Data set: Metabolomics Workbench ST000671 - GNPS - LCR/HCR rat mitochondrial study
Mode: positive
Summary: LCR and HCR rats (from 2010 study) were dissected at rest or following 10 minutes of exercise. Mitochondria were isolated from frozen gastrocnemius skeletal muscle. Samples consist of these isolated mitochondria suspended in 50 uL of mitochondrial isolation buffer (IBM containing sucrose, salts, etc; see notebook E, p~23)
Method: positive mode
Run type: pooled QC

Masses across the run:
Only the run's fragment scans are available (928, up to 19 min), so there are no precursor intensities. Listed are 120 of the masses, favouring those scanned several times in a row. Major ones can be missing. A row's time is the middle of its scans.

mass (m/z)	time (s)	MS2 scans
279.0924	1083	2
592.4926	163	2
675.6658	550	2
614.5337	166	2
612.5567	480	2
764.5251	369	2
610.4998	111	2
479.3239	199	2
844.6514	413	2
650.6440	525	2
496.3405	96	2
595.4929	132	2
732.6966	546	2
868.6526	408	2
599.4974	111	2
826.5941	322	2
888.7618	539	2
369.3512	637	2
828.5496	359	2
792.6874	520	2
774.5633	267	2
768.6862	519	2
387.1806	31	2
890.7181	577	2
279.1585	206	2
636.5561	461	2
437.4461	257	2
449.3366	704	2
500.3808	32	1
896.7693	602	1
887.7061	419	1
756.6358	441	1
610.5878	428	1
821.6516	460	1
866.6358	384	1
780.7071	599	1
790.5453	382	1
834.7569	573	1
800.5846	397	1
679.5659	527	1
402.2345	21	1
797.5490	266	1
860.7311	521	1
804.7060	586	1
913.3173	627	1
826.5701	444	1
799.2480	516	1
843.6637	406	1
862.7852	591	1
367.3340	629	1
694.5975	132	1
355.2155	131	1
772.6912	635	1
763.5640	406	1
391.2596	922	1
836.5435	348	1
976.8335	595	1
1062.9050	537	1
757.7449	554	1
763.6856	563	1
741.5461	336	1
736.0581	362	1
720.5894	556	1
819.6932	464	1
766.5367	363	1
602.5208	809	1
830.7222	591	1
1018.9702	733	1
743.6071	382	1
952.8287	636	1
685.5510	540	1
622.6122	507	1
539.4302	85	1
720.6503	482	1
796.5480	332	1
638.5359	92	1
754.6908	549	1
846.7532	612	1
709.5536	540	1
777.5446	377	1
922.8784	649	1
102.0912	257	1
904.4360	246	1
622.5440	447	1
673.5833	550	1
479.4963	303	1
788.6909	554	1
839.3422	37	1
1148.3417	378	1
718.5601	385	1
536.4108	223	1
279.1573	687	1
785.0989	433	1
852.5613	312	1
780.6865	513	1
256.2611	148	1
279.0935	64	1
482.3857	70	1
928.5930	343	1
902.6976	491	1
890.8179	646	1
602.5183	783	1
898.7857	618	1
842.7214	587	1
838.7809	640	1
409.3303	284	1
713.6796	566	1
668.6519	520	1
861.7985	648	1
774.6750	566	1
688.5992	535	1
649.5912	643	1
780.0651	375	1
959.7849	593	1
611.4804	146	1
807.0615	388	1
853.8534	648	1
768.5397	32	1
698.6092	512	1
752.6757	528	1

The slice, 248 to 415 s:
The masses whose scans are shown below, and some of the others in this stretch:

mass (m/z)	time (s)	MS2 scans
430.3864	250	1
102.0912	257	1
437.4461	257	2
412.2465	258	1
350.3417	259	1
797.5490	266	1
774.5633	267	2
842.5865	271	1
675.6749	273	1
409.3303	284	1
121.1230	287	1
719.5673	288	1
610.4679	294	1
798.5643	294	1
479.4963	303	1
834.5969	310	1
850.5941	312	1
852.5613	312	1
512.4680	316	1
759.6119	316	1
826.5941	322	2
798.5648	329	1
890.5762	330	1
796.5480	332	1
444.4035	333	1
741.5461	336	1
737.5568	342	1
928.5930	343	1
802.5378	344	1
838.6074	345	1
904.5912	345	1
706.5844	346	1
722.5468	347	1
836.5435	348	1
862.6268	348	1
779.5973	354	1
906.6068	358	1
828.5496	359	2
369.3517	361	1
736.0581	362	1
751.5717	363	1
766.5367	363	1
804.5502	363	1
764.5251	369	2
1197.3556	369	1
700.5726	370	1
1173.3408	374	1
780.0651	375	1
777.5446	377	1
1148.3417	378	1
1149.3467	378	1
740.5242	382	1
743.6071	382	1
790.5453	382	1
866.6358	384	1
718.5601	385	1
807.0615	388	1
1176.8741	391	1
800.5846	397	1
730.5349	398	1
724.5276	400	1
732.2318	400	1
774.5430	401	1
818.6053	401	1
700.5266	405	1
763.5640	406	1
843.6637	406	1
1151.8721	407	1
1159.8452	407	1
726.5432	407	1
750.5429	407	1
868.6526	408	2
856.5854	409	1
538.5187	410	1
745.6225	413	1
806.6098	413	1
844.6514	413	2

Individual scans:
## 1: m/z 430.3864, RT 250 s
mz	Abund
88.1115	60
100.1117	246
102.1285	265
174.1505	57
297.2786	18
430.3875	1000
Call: Small ions: 102.1285 C6H16N+, 100.1117 C6H14N+, 88.1115 C5H14N+. Ranked ion formulas (unconfirmed): C25H52NO4+, score 0.43.

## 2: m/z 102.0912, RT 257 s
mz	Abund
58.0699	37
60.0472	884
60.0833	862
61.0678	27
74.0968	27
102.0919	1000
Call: Best ion formula, uncertain: C5H12NO+.

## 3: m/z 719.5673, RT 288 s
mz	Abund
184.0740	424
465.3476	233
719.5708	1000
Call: C39H80N2O7P+; most likely C39H79N2O7P as [M+H]+. No structure assigned. A better scan would help confirm this. (p = 0.84).
Peak formulas, by exact mass:
719.5708 C39H80N2O7P+ (precursor)
465.3476 C23H50N2O5P+
184.0740 C5H15NO4P+

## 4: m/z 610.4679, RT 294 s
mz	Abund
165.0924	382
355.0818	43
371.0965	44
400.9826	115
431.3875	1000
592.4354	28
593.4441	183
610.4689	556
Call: [M+NH4]+ of C35H60O7; a weak lead is Cc1c(C)c2c(c(C)c1OC1OC(CO)C(O)C(O)C1O)CCC(C)(CCCC(C)CCCC(C)CCCC(C)C)O2 or something close to it. (p = 0.68).
Peak formulas, by exact mass:
610.4689 C35H64NO7+ (precursor)
593.4441 C35H61O7+ (loss of NH3)
431.3875 C29H51O2+

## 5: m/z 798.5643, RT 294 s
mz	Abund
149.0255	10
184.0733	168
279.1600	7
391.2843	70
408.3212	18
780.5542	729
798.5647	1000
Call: C44H81NO9P+; most likely C44H80NO9P as [M+H]+. No structure assigned. (p = 0.91). Likely class: Glycerophospholipids.
Peak formulas, by exact mass:
798.5647 C44H81NO9P+ (precursor)
780.5542 C44H79NO8P+ (loss of H2O)
391.2843 C24H39O4+
184.0733 C5H15NO4P+

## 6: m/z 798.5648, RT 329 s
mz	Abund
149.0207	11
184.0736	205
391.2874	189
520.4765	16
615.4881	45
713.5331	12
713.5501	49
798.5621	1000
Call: Probably PC 36:4;O, C44H80NO9P, as [M+H]+. (p = 0.72).
Peak formulas, by exact mass:
798.5621 C44H81NO9P+ (precursor)
713.5501 C41H78O7P+ (loss of C3H3NO2)
615.4881 C39H68O3P+
184.0736 C5H15NO4P+

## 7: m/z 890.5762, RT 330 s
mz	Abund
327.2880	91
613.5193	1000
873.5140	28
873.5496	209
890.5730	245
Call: C46H85NO13P+; most likely C46H81O13P as [M+NH4]+. No structure assigned. (p = 0.99). Likely class: Glycerophospholipids.
Peak formulas, by exact mass:
890.5730 C46H85NO13P+ (precursor)
873.5496 C46H82O13P+ (loss of NH3)
613.5193 C40H69O4+
327.2880 C20H39O3+

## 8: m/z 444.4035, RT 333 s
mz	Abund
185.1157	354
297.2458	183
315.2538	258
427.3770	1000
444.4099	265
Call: C26H54NO4+; most likely C26H50O4 as [M+NH4]+. No structure assigned. A better scan would help confirm this. (p = 0.77).
Candidates for C26H50O4 [M+NH4]+, with the chance of each:
Dioctyl sebacate, CCCCCCCCOC(=O)CCCCCCCCC(=O)OCCCCCCCC 25%
bis (2ethylhexyl) sebacate, CCCCC(CC)COC(=O)CCCCCCCCC(=O)OCC(CC)CCCC 7%
bis(6-methylheptyl) decanedioate, CC(C)CCCCCOC(=O)CCCCCCCCC(=O)OCCCCCC(C)C 5%
other 63%
Peak formulas, by exact mass:
444.4099 C26H54NO4+ (precursor)
427.3770 C26H51O4+ (loss of NH3)
315.2538 C18H35O4+

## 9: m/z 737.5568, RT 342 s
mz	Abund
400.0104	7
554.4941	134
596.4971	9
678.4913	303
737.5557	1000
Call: The ion is C40H79N2NaO6P+. A better scan would help confirm this.

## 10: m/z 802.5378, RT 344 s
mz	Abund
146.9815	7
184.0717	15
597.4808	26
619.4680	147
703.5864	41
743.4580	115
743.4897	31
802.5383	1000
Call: Probably PC 36:5, C44H78NO8P, as [M+Na]+. (p = 0.84).
Peak formulas, by exact mass:
802.5383 C44H78NNaO8P+ (precursor)
743.4897 C41H71NNaO7P+•
146.9815 C2H5NaO4P+

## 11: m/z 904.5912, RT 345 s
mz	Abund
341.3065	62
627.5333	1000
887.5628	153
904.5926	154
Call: C47H87NO13P+; most likely C47H83O13P as [M+NH4]+. No structure assigned. (p = 0.99).
Peak formulas, by exact mass:
904.5926 C47H87NO13P+ (precursor)
887.5628 C47H84O13P+ (loss of NH3)
627.5333 C41H71O4+
341.3065 C21H41O3+

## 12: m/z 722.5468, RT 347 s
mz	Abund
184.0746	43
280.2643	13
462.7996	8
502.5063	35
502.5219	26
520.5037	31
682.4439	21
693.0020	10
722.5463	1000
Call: Best ion formula, uncertain: C40H78NNaO6P+. This ion alone may not settle the call. (p = 0.89).
Peak formulas, by exact mass:
722.5463 C40H78NNaO6P+ (precursor)
280.2643 C18H34NO+

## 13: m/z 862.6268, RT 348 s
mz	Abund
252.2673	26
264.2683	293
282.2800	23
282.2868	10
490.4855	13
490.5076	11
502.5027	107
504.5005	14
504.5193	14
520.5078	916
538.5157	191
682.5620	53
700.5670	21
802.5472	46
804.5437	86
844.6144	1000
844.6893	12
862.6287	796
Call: Tentatively the lipid Hex2Cer 34:1;O2 (C46H87NO13, [M+H]+). (p = 0.67).
Peak formulas, by exact mass:
862.6287 C46H88NO13+ (precursor)
844.6144 C46H86NO12+ (loss of H2O)
804.5437 C42H78NO13+ (loss of C4H10)
682.5620 C40H76NO7+
520.5078 C34H66NO2+
264.2683 C18H34N+

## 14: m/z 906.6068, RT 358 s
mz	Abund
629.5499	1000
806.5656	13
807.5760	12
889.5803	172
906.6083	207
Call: Tentatively the lipid PI 38:3 (C47H85O13P, [M+NH4]+). (p = 0.50).
Peak formulas, by exact mass:
906.6083 C47H89NO13P+ (precursor)
889.5803 C47H86O13P+ (loss of NH3)
629.5499 C41H73O4+

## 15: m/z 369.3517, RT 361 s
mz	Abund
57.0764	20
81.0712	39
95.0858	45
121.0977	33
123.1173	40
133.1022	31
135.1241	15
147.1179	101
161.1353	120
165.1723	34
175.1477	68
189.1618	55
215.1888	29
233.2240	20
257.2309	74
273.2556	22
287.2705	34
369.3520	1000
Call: The ion is C27H45+.

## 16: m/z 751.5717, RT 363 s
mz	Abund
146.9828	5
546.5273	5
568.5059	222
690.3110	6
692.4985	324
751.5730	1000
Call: C41H81N2NaO6P+; most likely C41H81N2O6P as [M+Na]+. No structure assigned. (p = 0.89). Likely class: Sphingolipids.
Peak formulas, by exact mass:
751.5730 C41H81N2NaO6P+ (precursor)
692.4985 C38H72NNaO6P+ (loss of C3H9N)
568.5059 C36H67NNaO2+

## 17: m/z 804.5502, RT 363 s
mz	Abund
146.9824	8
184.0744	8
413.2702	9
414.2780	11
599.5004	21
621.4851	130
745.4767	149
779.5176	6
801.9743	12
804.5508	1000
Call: C44H80NNaO8P+; most likely C44H80NO8P as [M+Na]+. No structure assigned. (p = 0.73).
Peak formulas, by exact mass:
804.5508 C44H80NNaO8P+ (precursor)
745.4767 C41H71NaO8P+ (loss of C3H9N)
599.5004 C37H68NaO4+
413.2702 C26H37O4+
146.9824 C2H5NaO4P+

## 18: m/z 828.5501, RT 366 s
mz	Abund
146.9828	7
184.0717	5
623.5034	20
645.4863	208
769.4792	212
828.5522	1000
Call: C46H80NNaO8P+; most likely C46H80NO8P as [M+Na]+. No structure assigned. (p = 0.92).
Peak formulas, by exact mass:
828.5522 C46H80NNaO8P+ (precursor)
769.4792 C43H71NaO8P+ (loss of C3H9N)

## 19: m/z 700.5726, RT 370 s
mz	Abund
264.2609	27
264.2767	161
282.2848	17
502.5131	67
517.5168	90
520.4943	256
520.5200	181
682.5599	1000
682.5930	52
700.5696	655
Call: Best ion formula, uncertain: C40H78NO8+. (p = 0.87).
Peak formulas, by exact mass:
700.5696 C40H78NO8+ (precursor)
682.5599 C40H76NO7+ (loss of H2O)

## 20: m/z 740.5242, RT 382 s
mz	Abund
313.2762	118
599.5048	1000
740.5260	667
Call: Tentatively the lipid PE 36:4 (C41H74NO8P, [M+H]+). (p = 0.52).
Peak formulas, by exact mass:
740.5260 C41H75NO8P+ (precursor)
599.5048 C39H67O4+
313.2762 C22H35N+•

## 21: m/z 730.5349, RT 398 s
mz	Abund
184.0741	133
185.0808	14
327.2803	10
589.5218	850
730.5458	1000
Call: Best ion formula, uncertain: C40H77NO8P+. (p = 0.82).
Peak formulas, by exact mass:
730.5458 C40H77NO8P+ (precursor)
589.5218 C38H69O4+
184.0741 C5H15NO4P+

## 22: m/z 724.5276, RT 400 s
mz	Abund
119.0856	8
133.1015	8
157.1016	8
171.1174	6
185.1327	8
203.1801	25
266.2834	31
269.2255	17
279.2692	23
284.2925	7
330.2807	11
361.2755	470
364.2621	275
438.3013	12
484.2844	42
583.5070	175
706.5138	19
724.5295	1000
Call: Tentatively the lipid PE O-36:5 (C41H74NO7P, [M+H]+). (p = 0.59).
Peak formulas, by exact mass:
724.5295 C41H75NO7P+ (precursor)
583.5070 C39H67O3+
484.2844 C25H43NO6P+
361.2755 C23H37O3+
279.2692 C19H35O+
266.2834 C18H36N+
203.1801 C15H23+

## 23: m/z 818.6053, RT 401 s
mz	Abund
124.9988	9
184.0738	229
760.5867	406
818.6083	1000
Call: Best ion formula, uncertain: C48H85NO7P+. A better scan would help confirm this.

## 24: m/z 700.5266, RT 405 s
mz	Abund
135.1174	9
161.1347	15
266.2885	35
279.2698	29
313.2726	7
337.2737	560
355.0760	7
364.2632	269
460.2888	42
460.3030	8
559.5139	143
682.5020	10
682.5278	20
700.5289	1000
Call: Tentatively the lipid PE O-34:3 (C39H74NO7P, [M+H]+). (p = 0.58).
Peak formulas, by exact mass:
700.5289 C39H75NO7P+ (precursor)
337.2737 C21H37O3+
279.2698 C19H35O+

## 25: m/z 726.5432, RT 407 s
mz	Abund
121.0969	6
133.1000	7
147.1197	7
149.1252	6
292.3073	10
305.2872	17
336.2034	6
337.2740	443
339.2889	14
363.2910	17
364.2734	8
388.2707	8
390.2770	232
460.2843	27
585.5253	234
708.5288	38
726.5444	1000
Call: [M+H]+ of PE O-36:4, C41H76NO7P. (p = 0.99).
Peak formulas, by exact mass:
726.5444 C41H77NO7P+ (precursor)
585.5253 C39H69O3+
460.2843 C23H43NO6P+
390.2770 C20H41NO4P+
337.2740 C21H37O3+

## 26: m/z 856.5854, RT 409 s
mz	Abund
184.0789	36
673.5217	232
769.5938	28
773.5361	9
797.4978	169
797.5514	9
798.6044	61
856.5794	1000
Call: C48H84NNaO8P+; most likely C48H84NO8P as [M+Na]+. No structure assigned.

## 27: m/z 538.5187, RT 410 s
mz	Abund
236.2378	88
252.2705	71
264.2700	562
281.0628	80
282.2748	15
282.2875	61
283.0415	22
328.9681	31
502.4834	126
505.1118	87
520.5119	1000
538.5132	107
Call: Tentatively the lipid Cer 34:1;O2 (C34H67NO3, [M+H]+). (p = 0.59).
Peak formulas, by exact mass:
520.5119 C34H66NO2+ (loss of H2O)
264.2700 C18H34N+
252.2705 C17H34N+
236.2378 C16H30N+

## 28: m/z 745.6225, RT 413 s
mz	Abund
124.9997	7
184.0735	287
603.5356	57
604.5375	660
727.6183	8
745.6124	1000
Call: The ion is C42H86N2O6P+.

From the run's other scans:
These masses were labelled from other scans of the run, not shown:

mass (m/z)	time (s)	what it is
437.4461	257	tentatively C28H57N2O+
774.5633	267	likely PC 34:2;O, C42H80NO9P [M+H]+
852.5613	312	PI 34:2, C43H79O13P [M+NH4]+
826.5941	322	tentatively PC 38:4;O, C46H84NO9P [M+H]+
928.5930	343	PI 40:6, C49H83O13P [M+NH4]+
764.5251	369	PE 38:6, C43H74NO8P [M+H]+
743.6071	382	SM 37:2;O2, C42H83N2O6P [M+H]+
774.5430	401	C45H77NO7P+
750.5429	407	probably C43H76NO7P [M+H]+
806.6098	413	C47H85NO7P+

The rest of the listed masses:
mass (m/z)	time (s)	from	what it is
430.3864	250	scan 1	unknown
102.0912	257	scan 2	tentatively C5H12NO+
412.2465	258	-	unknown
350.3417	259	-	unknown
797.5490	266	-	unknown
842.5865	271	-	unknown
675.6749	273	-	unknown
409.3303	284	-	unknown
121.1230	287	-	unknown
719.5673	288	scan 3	probably C39H79N2O7P [M+H]+
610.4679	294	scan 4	tentatively Cc1c(C)c2c(c(C)c1OC1OC(CO)C(O)C(O)C1O)CCC(C)(CCCC(C)CCCC(C)CCCC(C)C)O2 or an isomer, C35H60O7 [M+NH4]+
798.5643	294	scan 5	probably C44H80NO9P [M+H]+
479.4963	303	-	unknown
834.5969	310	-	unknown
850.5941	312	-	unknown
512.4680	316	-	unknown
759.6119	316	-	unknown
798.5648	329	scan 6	likely PC 36:4;O, C44H80NO9P [M+H]+
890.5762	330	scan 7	probably C46H81O13P [M+NH4]+
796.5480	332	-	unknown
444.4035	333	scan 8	probably C26H50O4 [M+NH4]+
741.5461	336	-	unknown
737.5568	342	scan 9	probably C40H79N2NaO6P+
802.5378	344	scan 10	likely PC 36:5, C44H78NO8P [M+Na]+
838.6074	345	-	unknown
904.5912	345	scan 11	probably C47H83O13P [M+NH4]+
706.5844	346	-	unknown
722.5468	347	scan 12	tentatively C40H78NNaO6P+
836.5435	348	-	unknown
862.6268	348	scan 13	tentatively Hex2Cer 34:1;O2, C46H87NO13 [M+H]+
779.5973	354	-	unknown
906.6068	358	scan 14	tentatively PI 38:3, C47H85O13P [M+NH4]+
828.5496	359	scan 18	probably C46H80NO8P [M+Na]+
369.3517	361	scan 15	probably C27H45+
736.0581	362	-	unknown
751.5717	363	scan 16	probably C41H81N2O6P [M+Na]+
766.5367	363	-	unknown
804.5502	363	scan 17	probably C44H80NO8P [M+Na]+
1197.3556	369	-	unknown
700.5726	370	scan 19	tentatively C40H78NO8+
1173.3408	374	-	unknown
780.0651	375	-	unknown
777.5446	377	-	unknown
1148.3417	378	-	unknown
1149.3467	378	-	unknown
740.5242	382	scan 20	tentatively PE 36:4, C41H74NO8P [M+H]+
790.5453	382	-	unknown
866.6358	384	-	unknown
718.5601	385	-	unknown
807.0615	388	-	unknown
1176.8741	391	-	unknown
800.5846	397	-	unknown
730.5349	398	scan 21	tentatively C40H77NO8P+
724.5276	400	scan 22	tentatively PE O-36:5, C41H74NO7P [M+H]+
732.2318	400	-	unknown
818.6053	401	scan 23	tentatively C48H85NO7P+
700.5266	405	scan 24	tentatively PE O-34:3, C39H74NO7P [M+H]+
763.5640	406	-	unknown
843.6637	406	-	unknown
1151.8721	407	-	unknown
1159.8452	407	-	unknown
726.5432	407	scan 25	PE O-36:4, C41H76NO7P [M+H]+
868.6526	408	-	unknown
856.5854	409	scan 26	probably C48H84NO8P [M+Na]+
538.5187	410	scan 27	tentatively Cer 34:1;O2, C34H67NO3 [M+H]+
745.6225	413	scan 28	probably C42H86N2O6P+
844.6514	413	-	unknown